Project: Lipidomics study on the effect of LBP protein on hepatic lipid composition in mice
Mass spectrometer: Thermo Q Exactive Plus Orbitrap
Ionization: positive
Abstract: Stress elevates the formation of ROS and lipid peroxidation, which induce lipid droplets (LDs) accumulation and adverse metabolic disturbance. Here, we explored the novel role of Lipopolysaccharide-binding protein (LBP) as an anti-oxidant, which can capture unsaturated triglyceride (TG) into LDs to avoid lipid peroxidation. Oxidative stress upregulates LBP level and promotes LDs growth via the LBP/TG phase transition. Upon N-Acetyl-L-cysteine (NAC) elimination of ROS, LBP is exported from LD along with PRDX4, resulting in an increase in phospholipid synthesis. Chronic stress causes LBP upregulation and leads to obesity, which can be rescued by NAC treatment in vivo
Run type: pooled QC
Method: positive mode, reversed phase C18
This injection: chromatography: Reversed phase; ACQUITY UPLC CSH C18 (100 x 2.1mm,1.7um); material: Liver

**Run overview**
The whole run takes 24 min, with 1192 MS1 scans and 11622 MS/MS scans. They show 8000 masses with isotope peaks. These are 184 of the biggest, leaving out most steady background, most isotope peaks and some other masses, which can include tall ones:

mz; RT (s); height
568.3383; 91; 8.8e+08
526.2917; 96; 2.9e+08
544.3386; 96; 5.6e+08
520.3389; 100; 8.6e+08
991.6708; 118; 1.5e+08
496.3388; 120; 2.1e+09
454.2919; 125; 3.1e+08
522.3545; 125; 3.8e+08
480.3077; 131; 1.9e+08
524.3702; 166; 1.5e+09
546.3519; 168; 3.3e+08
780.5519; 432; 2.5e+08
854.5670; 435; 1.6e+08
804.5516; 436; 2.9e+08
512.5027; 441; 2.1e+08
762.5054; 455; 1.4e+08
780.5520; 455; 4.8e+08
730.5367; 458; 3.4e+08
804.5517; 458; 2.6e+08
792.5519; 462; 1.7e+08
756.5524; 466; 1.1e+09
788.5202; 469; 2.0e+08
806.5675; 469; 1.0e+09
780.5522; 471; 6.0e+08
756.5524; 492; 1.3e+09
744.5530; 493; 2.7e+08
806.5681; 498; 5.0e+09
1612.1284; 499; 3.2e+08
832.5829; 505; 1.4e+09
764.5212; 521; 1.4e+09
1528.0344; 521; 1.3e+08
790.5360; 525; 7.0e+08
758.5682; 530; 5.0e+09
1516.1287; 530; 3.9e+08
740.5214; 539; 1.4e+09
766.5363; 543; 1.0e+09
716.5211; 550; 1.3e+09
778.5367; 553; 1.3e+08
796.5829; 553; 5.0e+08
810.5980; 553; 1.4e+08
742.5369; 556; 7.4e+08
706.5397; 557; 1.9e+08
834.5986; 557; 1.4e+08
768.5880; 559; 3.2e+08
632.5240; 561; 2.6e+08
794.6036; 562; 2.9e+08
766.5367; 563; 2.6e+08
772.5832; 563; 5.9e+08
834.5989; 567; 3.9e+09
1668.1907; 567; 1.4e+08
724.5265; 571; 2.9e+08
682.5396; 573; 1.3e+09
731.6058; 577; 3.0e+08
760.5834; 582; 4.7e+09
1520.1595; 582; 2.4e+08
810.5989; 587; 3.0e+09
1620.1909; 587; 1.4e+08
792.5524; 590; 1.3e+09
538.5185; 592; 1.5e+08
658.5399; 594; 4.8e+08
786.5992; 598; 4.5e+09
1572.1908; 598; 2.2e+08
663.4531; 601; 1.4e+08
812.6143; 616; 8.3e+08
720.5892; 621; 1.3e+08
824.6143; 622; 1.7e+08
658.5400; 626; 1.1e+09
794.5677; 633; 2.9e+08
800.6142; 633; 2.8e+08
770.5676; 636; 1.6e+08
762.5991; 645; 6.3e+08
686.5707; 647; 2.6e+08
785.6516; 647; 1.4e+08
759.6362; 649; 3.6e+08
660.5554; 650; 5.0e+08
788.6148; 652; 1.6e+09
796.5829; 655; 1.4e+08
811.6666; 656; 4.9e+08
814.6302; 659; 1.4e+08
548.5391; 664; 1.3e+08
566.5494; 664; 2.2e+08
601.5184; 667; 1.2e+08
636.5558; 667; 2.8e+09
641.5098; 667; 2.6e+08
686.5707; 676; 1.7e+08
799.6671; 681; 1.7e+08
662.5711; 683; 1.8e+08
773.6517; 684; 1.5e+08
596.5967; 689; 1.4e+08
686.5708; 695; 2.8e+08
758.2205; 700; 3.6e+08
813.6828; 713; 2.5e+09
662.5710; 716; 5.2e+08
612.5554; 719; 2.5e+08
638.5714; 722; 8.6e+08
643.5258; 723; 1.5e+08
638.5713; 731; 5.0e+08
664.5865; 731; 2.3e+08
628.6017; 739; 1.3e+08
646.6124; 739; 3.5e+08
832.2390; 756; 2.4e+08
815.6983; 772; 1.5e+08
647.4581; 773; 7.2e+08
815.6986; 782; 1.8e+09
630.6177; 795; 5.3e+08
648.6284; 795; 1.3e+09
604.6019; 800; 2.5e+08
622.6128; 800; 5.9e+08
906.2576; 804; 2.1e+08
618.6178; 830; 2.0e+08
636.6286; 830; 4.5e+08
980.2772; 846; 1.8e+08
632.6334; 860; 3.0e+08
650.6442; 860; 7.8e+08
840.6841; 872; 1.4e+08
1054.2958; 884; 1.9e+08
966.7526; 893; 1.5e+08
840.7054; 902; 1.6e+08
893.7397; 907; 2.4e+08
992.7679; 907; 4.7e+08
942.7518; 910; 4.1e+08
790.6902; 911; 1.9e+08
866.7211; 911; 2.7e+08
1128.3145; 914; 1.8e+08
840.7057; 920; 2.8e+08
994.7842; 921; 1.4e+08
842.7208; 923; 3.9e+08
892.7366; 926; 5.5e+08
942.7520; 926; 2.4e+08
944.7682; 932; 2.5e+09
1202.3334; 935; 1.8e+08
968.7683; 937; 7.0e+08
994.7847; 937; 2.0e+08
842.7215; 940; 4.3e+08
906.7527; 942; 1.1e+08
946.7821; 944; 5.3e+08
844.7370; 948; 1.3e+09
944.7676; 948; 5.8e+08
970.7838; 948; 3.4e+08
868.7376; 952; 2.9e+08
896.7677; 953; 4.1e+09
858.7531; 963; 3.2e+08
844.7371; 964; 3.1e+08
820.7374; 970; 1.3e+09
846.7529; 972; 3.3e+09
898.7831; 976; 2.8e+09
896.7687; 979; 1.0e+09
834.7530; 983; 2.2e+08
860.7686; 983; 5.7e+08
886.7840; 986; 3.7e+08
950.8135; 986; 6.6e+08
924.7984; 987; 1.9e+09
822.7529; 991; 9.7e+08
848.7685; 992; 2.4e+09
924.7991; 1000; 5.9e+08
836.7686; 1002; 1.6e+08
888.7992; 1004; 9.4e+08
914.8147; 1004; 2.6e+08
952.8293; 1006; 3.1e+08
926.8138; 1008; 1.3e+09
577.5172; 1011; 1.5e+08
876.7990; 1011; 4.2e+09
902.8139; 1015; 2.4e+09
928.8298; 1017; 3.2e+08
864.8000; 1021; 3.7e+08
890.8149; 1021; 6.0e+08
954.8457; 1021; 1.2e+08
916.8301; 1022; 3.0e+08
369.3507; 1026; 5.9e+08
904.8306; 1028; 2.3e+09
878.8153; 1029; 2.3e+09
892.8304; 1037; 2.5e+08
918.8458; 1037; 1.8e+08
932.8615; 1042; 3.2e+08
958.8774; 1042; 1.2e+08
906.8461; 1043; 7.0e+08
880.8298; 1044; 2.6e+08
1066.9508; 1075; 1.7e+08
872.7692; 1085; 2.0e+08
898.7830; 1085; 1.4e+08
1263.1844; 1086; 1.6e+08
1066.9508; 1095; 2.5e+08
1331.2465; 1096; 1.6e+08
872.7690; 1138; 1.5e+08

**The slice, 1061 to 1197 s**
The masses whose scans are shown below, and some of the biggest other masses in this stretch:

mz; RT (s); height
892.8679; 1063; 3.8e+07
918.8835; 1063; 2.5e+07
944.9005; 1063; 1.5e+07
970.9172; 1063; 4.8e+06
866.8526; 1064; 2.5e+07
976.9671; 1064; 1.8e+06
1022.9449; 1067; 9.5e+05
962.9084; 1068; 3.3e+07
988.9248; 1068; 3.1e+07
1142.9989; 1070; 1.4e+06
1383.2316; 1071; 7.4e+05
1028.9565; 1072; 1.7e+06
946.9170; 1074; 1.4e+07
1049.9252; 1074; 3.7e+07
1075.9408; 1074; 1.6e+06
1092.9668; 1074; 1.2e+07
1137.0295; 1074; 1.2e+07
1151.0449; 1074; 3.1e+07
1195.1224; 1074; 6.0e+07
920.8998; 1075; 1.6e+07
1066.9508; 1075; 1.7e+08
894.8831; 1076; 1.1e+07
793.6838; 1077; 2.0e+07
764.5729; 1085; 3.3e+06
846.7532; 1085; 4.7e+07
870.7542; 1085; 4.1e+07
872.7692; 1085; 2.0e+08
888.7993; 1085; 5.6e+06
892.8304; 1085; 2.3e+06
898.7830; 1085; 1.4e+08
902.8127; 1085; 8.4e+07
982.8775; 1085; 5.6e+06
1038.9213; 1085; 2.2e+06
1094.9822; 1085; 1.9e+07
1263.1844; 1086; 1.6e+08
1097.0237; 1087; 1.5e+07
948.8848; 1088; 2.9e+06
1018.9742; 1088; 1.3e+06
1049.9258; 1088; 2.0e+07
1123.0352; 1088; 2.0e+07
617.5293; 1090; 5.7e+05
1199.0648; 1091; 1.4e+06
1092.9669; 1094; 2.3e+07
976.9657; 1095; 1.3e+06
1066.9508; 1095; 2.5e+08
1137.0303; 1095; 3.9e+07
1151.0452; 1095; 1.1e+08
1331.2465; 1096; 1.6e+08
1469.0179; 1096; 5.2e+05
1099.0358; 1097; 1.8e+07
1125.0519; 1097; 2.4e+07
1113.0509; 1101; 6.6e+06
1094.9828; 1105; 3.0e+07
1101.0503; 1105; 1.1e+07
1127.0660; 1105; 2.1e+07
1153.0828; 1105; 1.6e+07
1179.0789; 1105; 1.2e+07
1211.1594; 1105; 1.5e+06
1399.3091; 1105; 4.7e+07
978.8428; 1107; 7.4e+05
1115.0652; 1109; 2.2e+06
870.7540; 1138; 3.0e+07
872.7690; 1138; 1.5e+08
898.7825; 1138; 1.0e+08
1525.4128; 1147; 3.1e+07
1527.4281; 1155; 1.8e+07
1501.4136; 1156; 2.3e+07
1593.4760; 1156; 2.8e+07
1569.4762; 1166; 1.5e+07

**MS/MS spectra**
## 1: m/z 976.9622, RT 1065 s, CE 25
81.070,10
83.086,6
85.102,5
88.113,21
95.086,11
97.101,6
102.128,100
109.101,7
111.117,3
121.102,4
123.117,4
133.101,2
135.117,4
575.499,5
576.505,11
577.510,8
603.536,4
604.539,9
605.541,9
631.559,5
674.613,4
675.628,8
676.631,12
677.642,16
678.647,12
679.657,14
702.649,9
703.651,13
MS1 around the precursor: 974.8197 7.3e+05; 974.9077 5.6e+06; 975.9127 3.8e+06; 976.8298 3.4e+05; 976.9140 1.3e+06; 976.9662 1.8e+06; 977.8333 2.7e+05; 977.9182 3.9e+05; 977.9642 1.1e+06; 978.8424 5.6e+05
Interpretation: Ion formula probably C63H126NO5+. The call may need more than this one scan.
Peak formulas, by exact mass: 81.070 = C6H9+; 83.086 = C6H11+; 85.102 = C6H13+; 95.086 = C7H11+; 97.101 = C7H13+; 109.101 = C8H13+

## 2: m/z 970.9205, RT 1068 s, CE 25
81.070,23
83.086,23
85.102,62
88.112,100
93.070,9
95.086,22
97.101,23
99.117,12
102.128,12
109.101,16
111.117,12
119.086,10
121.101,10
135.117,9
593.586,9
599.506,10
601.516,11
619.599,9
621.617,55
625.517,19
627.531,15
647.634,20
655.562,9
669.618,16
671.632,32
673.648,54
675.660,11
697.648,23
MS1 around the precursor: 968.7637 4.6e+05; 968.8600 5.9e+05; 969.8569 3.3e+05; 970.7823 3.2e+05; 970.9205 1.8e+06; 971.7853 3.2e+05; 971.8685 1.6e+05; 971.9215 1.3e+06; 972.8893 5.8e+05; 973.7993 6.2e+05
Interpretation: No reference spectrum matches. Formula: undetermined. Small ions: 135.117 C10H15+, 121.101 C9H13+, 119.086 C9H11+, 111.117 C8H15+, 109.101 C8H13+, 102.128 C6H16N+, 99.117 C7H15+, 97.101 C7H13+, 95.086 C7H11+, 93.070 C7H9+, 88.112 C5H14N+, 85.102 C6H13+, 83.086 C6H11+, 81.070 C6H9+.

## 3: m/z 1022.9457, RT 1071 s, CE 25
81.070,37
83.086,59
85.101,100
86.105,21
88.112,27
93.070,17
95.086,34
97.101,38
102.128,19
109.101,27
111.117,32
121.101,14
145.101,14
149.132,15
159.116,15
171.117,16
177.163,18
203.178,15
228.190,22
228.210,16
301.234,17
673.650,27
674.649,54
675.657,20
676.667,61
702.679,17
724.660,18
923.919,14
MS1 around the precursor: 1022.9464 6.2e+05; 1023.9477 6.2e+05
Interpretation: Ion formula probably C67H124NO5+.
Peak formulas, by exact mass: 81.070 = C6H9+; 83.086 = C6H11+; 85.101 = C6H13+; 93.070 = C7H9+; 95.086 = C7H11+; 97.101 = C7H13+; 109.101 = C8H13+; 111.117 = C8H15+; 121.101 = C9H13+; 145.101 = C11H13+; 149.132 = C11H17+; 171.117 = C13H15+; 673.650 = C45H85O3+; 702.679 = C46H88NO3+; 724.660 = C48H86NO3+; 923.919 = C63H119O3+ (loss of C4H5NO2)

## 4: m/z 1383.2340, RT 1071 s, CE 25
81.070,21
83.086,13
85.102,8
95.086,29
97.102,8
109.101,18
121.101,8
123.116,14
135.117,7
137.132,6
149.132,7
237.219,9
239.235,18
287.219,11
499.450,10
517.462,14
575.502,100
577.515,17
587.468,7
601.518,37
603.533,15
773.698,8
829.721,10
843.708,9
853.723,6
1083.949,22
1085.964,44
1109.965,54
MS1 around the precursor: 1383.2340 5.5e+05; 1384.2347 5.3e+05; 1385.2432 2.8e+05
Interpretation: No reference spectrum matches. Formula: undetermined. Small ions: 149.132 C11H17+, 137.132 C10H17+, 135.117 C10H15+, 123.116 C9H15+, 121.101 C9H13+, 109.101 C8H13+, 97.102 C7H13+, 95.086 C7H11+, 85.102 C6H13+, 83.086 C6H11+, 81.070 C6H9+.

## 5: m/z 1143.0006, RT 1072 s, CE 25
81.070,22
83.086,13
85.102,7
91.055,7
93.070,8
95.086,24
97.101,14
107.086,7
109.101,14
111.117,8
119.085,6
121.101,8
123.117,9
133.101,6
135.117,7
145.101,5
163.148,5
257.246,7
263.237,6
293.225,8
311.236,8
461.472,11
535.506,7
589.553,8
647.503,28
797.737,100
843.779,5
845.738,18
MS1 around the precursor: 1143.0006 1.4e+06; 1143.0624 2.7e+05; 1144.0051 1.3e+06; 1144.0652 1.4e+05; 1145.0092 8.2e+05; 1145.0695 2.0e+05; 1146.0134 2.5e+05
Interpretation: C75H132NO6+; most likely C75H128O6 as [M+NH4]+. No structure assigned. Likely class: Glycerolipids.
Peak formulas, by exact mass: 81.070 = C6H9+; 83.086 = C6H11+; 85.102 = C6H13+; 91.055 = C7H7+; 93.070 = C7H9+; 95.086 = C7H11+; 97.101 = C7H13+; 107.086 = C8H11+; 109.101 = C8H13+; 111.117 = C8H15+; 119.085 = C9H11+; 121.101 = C9H13+; 123.117 = C9H15+; 133.101 = C10H13+; 135.117 = C10H15+; 145.101 = C11H13+; 163.148 = C12H19+; 263.237 = C18H31O+; 461.472 = C32H61O+; 647.503 = C43H67O4+; 797.737 = C53H97O4+; 843.779 = C55H103O5+; 845.738 = C57H97O4+

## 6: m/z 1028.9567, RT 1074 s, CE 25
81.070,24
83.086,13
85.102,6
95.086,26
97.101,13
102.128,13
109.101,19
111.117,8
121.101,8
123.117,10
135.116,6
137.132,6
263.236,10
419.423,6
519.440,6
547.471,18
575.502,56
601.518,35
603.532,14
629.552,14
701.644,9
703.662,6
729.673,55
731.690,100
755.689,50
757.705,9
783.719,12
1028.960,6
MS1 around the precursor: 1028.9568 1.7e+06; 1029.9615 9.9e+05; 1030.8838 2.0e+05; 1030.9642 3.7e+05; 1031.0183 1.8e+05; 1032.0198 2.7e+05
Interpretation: Ion formula C66H126NO6+; adduct and structure open. Likely class: Glycerolipids.
Peak formulas, by exact mass: 81.070 = C6H9+; 83.086 = C6H11+; 85.102 = C6H13+; 95.086 = C7H11+; 97.101 = C7H13+; 109.101 = C8H13+; 111.117 = C8H15+; 121.101 = C9H13+; 123.117 = C9H15+; 135.116 = C10H15+; 137.132 = C10H17+; 519.440 = C33H59O4+; 575.502 = C37H67O4+; 601.518 = C39H69O4+; 629.552 = C41H73O4+; 701.644 = C46H85O4+; 703.662 = C46H87O4+; 731.690 = C48H91O4+; 755.689 = C50H91O4+; 757.705 = C50H93O4+; 1028.960 = C66H126NO6+ (precursor)

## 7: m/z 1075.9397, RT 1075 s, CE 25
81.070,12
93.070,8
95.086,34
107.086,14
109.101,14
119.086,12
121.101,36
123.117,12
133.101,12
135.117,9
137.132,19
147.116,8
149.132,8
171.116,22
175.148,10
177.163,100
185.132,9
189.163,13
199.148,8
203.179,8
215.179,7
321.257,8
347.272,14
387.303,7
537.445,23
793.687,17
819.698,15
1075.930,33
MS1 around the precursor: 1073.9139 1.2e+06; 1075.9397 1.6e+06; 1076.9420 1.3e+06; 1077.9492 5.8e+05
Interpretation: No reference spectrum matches. Formula: undetermined. Small ions: 171.116 C13H15+, 147.116 C11H15+, 137.132 C10H17+, 135.117 C10H15+, 133.101 C10H13+, 123.117 C9H15+, 121.101 C9H13+, 119.086 C9H11+, 109.101 C8H13+, 107.086 C8H11+, 95.086 C7H11+, 93.070 C7H9+, 81.070 C6H9+.

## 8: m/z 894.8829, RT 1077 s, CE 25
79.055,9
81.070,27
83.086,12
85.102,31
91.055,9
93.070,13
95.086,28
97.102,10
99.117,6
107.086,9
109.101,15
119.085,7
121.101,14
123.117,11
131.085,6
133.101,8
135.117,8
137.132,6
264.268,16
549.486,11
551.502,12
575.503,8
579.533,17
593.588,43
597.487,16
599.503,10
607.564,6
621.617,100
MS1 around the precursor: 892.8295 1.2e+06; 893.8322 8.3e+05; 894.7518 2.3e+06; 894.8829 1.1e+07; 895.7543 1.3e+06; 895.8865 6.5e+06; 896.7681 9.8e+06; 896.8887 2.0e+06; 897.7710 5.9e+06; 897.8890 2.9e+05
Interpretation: Ion formula probably C57H116NO5+.
Peak formulas, by exact mass: 79.055 = C6H7+; 81.070 = C6H9+; 83.086 = C6H11+; 85.102 = C6H13+; 91.055 = C7H7+; 93.070 = C7H9+; 95.086 = C7H11+; 97.102 = C7H13+; 99.117 = C7H15+; 107.086 = C8H11+; 109.101 = C8H13+; 119.085 = C9H11+; 121.101 = C9H13+; 123.117 = C9H15+; 131.085 = C10H11+; 133.101 = C10H13+; 135.117 = C10H15+; 137.132 = C10H17+; 264.268 = C18H34N+; 593.588 = C39H77O3+; 621.617 = C41H81O3+

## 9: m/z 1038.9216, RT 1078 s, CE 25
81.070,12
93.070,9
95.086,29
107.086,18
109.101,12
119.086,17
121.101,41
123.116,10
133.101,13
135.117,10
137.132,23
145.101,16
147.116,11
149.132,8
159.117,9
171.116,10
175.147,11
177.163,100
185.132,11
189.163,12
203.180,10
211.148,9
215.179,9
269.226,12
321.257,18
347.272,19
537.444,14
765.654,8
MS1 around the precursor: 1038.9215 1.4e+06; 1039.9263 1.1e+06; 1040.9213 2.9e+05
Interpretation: Ion formula probably C65H125KNO5+. This ion alone may not settle the call.
Peak formulas, by exact mass: 81.070 = C6H9+; 93.070 = C7H9+; 95.086 = C7H11+; 107.086 = C8H11+; 109.101 = C8H13+; 119.086 = C9H11+; 121.101 = C9H13+; 123.116 = C9H15+; 133.101 = C10H13+; 135.117 = C10H15+; 137.132 = C10H17+; 145.101 = C11H13+; 147.116 = C11H15+; 149.132 = C11H17+; 159.117 = C12H15+; 171.116 = C13H15+; 177.163 = C13H21+; 185.132 = C14H17+; 189.163 = C14H21+; 203.180 = C15H23+; 211.148 = C16H19+; 269.226 = C20H29+; 321.257 = C19H38KO+; 765.654 = C49H90KO3+

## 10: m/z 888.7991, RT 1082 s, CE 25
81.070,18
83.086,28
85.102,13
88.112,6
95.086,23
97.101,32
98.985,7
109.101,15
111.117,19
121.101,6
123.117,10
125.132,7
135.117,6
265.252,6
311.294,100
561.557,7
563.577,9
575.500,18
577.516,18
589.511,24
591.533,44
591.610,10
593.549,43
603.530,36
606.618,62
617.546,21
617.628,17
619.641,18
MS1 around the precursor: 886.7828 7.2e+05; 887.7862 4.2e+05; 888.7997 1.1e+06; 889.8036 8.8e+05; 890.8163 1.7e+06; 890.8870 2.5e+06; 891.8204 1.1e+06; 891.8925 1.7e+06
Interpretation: Ion formula C56H106NO6+; adduct and structure open.

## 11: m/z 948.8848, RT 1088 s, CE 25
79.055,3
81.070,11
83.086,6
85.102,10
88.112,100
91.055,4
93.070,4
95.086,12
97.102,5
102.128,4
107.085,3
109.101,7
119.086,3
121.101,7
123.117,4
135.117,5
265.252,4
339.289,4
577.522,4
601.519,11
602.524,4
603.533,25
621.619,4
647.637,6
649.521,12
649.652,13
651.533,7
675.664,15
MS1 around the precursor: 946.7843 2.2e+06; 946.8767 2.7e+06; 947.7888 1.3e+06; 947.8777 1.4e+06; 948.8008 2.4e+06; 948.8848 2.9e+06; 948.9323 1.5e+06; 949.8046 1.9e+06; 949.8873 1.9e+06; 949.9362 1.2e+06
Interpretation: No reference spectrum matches. Formula: undetermined. Small ions: 135.117 C10H15+, 121.101 C9H13+, 109.101 C8H13+, 95.086 C7H11+, 88.112 C5H14N+, 85.102 C6H13+, 83.086 C6H11+, 81.070 C6H9+. The spectrum may be mixed.

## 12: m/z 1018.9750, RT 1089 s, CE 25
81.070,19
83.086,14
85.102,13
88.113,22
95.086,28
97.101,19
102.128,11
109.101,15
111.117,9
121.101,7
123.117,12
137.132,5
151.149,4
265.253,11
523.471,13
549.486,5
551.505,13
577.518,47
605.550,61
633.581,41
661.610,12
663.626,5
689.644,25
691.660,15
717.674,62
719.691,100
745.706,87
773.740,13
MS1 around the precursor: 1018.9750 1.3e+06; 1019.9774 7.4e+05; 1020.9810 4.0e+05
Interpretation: Ion formula C65H128NO6+; adduct and structure open.
Peak formulas, by exact mass: 81.070 = C6H9+; 83.086 = C6H11+; 85.102 = C6H13+; 95.086 = C7H11+; 97.101 = C7H13+; 109.101 = C8H13+; 111.117 = C8H15+; 121.101 = C9H13+; 123.117 = C9H15+; 137.132 = C10H17+; 151.149 = C11H19+; 265.253 = C18H33O+; 577.518 = C37H69O4+; 605.550 = C39H73O4+; 633.581 = C41H77O4+; 689.644 = C45H85O4+; 691.660 = C45H87O4+; 717.674 = C47H89O4+; 719.691 = C47H91O4+; 745.706 = C49H93O4+; 773.740 = C51H97O4+

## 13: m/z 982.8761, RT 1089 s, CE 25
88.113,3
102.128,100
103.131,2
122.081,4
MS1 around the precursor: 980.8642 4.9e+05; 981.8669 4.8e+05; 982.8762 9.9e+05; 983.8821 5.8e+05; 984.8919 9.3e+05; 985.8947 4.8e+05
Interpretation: Ion formula probably C61H117NNaO6+. This ion alone may not settle the call.
Peak formulas, by exact mass: 102.128 = C6H16N+

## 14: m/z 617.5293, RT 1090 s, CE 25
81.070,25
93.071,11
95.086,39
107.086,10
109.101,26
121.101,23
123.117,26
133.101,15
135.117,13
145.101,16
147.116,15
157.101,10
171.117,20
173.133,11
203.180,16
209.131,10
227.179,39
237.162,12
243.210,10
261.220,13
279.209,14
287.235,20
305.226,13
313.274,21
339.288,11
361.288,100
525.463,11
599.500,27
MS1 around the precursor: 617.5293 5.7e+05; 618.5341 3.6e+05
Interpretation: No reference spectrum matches. Formula: undetermined. Small ions: 173.133 C13H17+, 171.117 C13H15+, 145.101 C11H13+, 135.117 C10H15+, 133.101 C10H13+, 123.117 C9H15+, 121.101 C9H13+, 109.101 C8H13+, 107.086 C8H11+, 95.086 C7H11+, 93.071 C7H9+, 81.070 C6H9+.

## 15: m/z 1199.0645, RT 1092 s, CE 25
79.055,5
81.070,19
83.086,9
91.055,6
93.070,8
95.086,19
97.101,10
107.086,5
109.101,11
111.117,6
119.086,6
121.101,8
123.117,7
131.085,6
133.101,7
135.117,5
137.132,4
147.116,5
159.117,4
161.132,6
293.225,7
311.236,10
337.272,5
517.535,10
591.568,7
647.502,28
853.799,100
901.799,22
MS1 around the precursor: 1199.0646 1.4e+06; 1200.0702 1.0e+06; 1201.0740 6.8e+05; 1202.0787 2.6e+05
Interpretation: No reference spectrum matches. Formula: undetermined. Small ions: 161.132 C12H17+, 135.117 C10H15+, 133.101 C10H13+, 131.085 C10H11+, 123.117 C9H15+, 121.101 C9H13+, 119.086 C9H11+, 111.117 C8H15+, 109.101 C8H13+, 107.086 C8H11+, 97.101 C7H13+, 95.086 C7H11+, 93.070 C7H9+, 91.055 C7H7+, 83.086 C6H11+, 81.070 C6H9+, 79.055 C6H7+.

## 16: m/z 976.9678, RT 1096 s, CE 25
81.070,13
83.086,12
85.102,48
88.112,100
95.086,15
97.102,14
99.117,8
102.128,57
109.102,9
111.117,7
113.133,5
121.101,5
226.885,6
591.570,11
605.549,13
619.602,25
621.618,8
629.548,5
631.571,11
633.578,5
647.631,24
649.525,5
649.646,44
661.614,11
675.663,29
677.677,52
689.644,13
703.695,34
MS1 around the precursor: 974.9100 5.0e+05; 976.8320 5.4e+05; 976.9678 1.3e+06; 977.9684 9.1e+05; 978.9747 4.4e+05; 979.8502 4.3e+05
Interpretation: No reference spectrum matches. Formula: undetermined. Small ions: 111.117 C8H15+, 109.102 C8H13+, 102.128 C6H16N+, 99.117 C7H15+, 97.102 C7H13+, 95.086 C7H11+, 88.112 C5H14N+, 85.102 C6H13+, 83.086 C6H11+, 81.070 C6H9+.

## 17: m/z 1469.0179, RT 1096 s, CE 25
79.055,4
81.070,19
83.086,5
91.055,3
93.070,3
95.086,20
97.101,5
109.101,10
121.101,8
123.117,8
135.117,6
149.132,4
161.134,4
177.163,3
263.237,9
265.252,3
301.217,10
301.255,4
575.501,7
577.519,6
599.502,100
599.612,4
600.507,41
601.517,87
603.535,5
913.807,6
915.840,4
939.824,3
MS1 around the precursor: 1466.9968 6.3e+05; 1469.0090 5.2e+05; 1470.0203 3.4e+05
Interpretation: Ion formula C81H148NO17P2+; adduct and structure open. Much of the strong signal is not assigned to this ion.

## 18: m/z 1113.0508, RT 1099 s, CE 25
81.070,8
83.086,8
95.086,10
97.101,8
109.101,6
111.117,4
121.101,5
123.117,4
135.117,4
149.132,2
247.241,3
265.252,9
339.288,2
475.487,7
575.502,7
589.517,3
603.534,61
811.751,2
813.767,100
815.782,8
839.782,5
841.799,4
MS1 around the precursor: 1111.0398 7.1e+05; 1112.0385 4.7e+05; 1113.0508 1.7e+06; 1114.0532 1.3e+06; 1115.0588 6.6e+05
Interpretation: C72H138NO6+; most likely C72H134O6 as [M+NH4]+. No structure assigned. Likely class: Glycerolipids.
Peak formulas, by exact mass: 81.070 = C6H9+; 83.086 = C6H11+; 95.086 = C7H11+; 97.101 = C7H13+; 109.101 = C8H13+; 111.117 = C8H15+; 121.101 = C9H13+; 135.117 = C10H15+; 265.252 = C18H33O+; 475.487 = C33H63O+; 813.767 = C54H101O4+

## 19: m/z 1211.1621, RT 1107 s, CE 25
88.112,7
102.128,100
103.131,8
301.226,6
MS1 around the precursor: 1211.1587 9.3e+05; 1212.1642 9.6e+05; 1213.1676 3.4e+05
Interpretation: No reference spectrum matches. Formula: undetermined. Small ions: 102.128 C6H16N+, 88.112 C5H14N+.

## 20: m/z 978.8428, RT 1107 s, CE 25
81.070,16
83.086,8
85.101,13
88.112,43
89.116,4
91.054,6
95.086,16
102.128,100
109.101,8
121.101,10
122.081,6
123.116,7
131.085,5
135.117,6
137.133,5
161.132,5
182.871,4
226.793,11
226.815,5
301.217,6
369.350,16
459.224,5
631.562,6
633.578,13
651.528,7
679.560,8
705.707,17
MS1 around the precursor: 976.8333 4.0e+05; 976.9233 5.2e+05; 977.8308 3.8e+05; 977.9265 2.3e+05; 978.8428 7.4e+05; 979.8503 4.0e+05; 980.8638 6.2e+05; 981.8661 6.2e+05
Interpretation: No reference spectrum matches. Formula: undetermined. Small ions: 135.117 C10H15+, 122.081 C4H12NO3+, 121.101 C9H13+, 109.101 C8H13+, 102.128 C6H16N+, 95.086 C7H11+, 91.054 C7H7+, 88.112 C5H14N+, 85.101 C6H13+, 83.086 C6H11+, 81.070 C6H9+.

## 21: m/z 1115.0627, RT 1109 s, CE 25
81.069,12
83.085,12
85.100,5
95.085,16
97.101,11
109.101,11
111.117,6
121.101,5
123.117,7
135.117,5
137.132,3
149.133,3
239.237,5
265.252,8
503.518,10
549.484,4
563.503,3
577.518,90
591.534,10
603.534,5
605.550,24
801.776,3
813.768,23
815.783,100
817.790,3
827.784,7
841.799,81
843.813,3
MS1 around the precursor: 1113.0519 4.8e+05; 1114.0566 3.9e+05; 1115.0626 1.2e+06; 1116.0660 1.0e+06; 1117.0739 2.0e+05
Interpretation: C72H140NO6+; most likely C72H136O6 as [M+NH4]+. No structure assigned. Likely class: Glycerolipids.
Peak formulas, by exact mass: 81.069 = C6H9+; 83.085 = C6H11+; 85.100 = C6H13+; 97.101 = C7H13+; 109.101 = C8H13+; 111.117 = C8H15+; 121.101 = C9H13+; 123.117 = C9H15+; 135.117 = C10H15+; 239.237 = C16H31O+; 265.252 = C18H33O+; 503.518 = C35H67O+; 813.768 = C54H101O4+; 815.783 = C54H103O4+; 827.784 = C55H103O4+; 841.799 = C56H105O4+

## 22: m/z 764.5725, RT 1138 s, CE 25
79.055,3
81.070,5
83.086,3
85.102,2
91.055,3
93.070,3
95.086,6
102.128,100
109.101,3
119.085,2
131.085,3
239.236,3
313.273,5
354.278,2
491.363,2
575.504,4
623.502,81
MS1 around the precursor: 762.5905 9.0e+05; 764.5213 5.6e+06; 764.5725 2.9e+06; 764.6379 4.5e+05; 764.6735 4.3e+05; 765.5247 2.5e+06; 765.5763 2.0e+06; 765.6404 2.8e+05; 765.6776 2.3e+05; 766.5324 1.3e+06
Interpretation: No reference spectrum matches. Formula: undetermined. Small ions: 102.128 C6H16N+, 95.086 C7H11+, 81.070 C6H9+. The spectrum may be mixed.

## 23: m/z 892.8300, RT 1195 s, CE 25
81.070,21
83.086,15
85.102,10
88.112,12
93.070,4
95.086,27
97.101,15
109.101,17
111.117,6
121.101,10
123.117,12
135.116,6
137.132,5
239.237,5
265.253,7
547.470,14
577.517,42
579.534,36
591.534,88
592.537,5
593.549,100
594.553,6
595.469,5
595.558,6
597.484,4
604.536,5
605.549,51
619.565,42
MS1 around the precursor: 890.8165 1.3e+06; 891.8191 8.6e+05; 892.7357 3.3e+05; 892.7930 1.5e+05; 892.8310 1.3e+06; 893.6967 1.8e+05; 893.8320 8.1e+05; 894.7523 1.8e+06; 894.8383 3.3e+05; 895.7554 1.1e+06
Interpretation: Ion formula C56H110NO6+; adduct and structure open. Likely class: Glycerolipids.
Peak formulas, by exact mass: 81.070 = C6H9+; 83.086 = C6H11+; 85.102 = C6H13+; 93.070 = C7H9+; 95.086 = C7H11+; 97.101 = C7H13+; 109.101 = C8H13+; 111.117 = C8H15+; 121.101 = C9H13+; 123.117 = C9H15+; 135.116 = C10H15+; 137.132 = C10H17+; 239.237 = C16H31O+; 265.253 = C18H33O+; 579.534 = C37H71O4+; 591.534 = C38H71O4+; 593.549 = C38H73O4+; 605.549 = C39H73O4+; 619.565 = C40H75O4+

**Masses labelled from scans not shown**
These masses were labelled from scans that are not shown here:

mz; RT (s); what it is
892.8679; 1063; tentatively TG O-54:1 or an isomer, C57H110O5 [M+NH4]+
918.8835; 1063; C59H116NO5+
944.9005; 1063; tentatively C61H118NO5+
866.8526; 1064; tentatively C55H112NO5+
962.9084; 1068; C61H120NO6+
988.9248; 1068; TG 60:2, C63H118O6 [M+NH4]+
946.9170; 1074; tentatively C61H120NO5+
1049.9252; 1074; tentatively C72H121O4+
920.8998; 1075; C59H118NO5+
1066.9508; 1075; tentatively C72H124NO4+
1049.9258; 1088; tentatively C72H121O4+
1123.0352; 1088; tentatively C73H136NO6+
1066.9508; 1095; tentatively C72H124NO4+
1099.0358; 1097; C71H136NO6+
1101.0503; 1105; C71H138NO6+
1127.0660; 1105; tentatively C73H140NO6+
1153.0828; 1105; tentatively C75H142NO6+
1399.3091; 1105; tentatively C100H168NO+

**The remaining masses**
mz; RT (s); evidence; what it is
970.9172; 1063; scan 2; not assigned
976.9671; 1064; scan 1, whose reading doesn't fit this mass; not assigned
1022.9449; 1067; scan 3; tentatively C67H124NO5+
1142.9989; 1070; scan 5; probably C75H128O6 [M+NH4]+
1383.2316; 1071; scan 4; not assigned
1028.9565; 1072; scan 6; C66H126NO6+
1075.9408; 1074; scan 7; not assigned
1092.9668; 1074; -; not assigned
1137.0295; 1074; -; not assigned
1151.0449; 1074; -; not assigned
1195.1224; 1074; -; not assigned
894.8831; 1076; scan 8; tentatively C57H116NO5+
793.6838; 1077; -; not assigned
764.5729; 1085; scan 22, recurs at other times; not assigned (perhaps background, or a peak's tail)
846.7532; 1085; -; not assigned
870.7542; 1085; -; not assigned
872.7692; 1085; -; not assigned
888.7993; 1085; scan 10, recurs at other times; probably C56H106NO6+ (perhaps background, or a peak's tail)
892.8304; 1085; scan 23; C56H110NO6+
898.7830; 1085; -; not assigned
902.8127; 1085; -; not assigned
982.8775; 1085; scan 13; tentatively C61H117NNaO6+
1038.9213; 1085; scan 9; tentatively C65H125KNO5+
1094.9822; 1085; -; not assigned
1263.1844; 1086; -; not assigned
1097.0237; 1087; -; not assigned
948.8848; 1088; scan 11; not assigned
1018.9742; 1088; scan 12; C65H128NO6+
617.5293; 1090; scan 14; not assigned
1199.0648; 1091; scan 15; not assigned
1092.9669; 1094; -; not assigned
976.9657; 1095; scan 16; not assigned
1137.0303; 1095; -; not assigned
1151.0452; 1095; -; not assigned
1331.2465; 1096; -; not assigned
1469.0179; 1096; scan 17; probably C81H148NO17P2+ (the spectrum may be mixed)
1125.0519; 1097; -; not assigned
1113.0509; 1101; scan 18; probably C72H134O6 [M+NH4]+
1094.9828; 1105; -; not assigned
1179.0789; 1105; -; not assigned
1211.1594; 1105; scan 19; not assigned
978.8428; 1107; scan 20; not assigned
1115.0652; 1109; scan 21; probably C72H136O6 [M+NH4]+
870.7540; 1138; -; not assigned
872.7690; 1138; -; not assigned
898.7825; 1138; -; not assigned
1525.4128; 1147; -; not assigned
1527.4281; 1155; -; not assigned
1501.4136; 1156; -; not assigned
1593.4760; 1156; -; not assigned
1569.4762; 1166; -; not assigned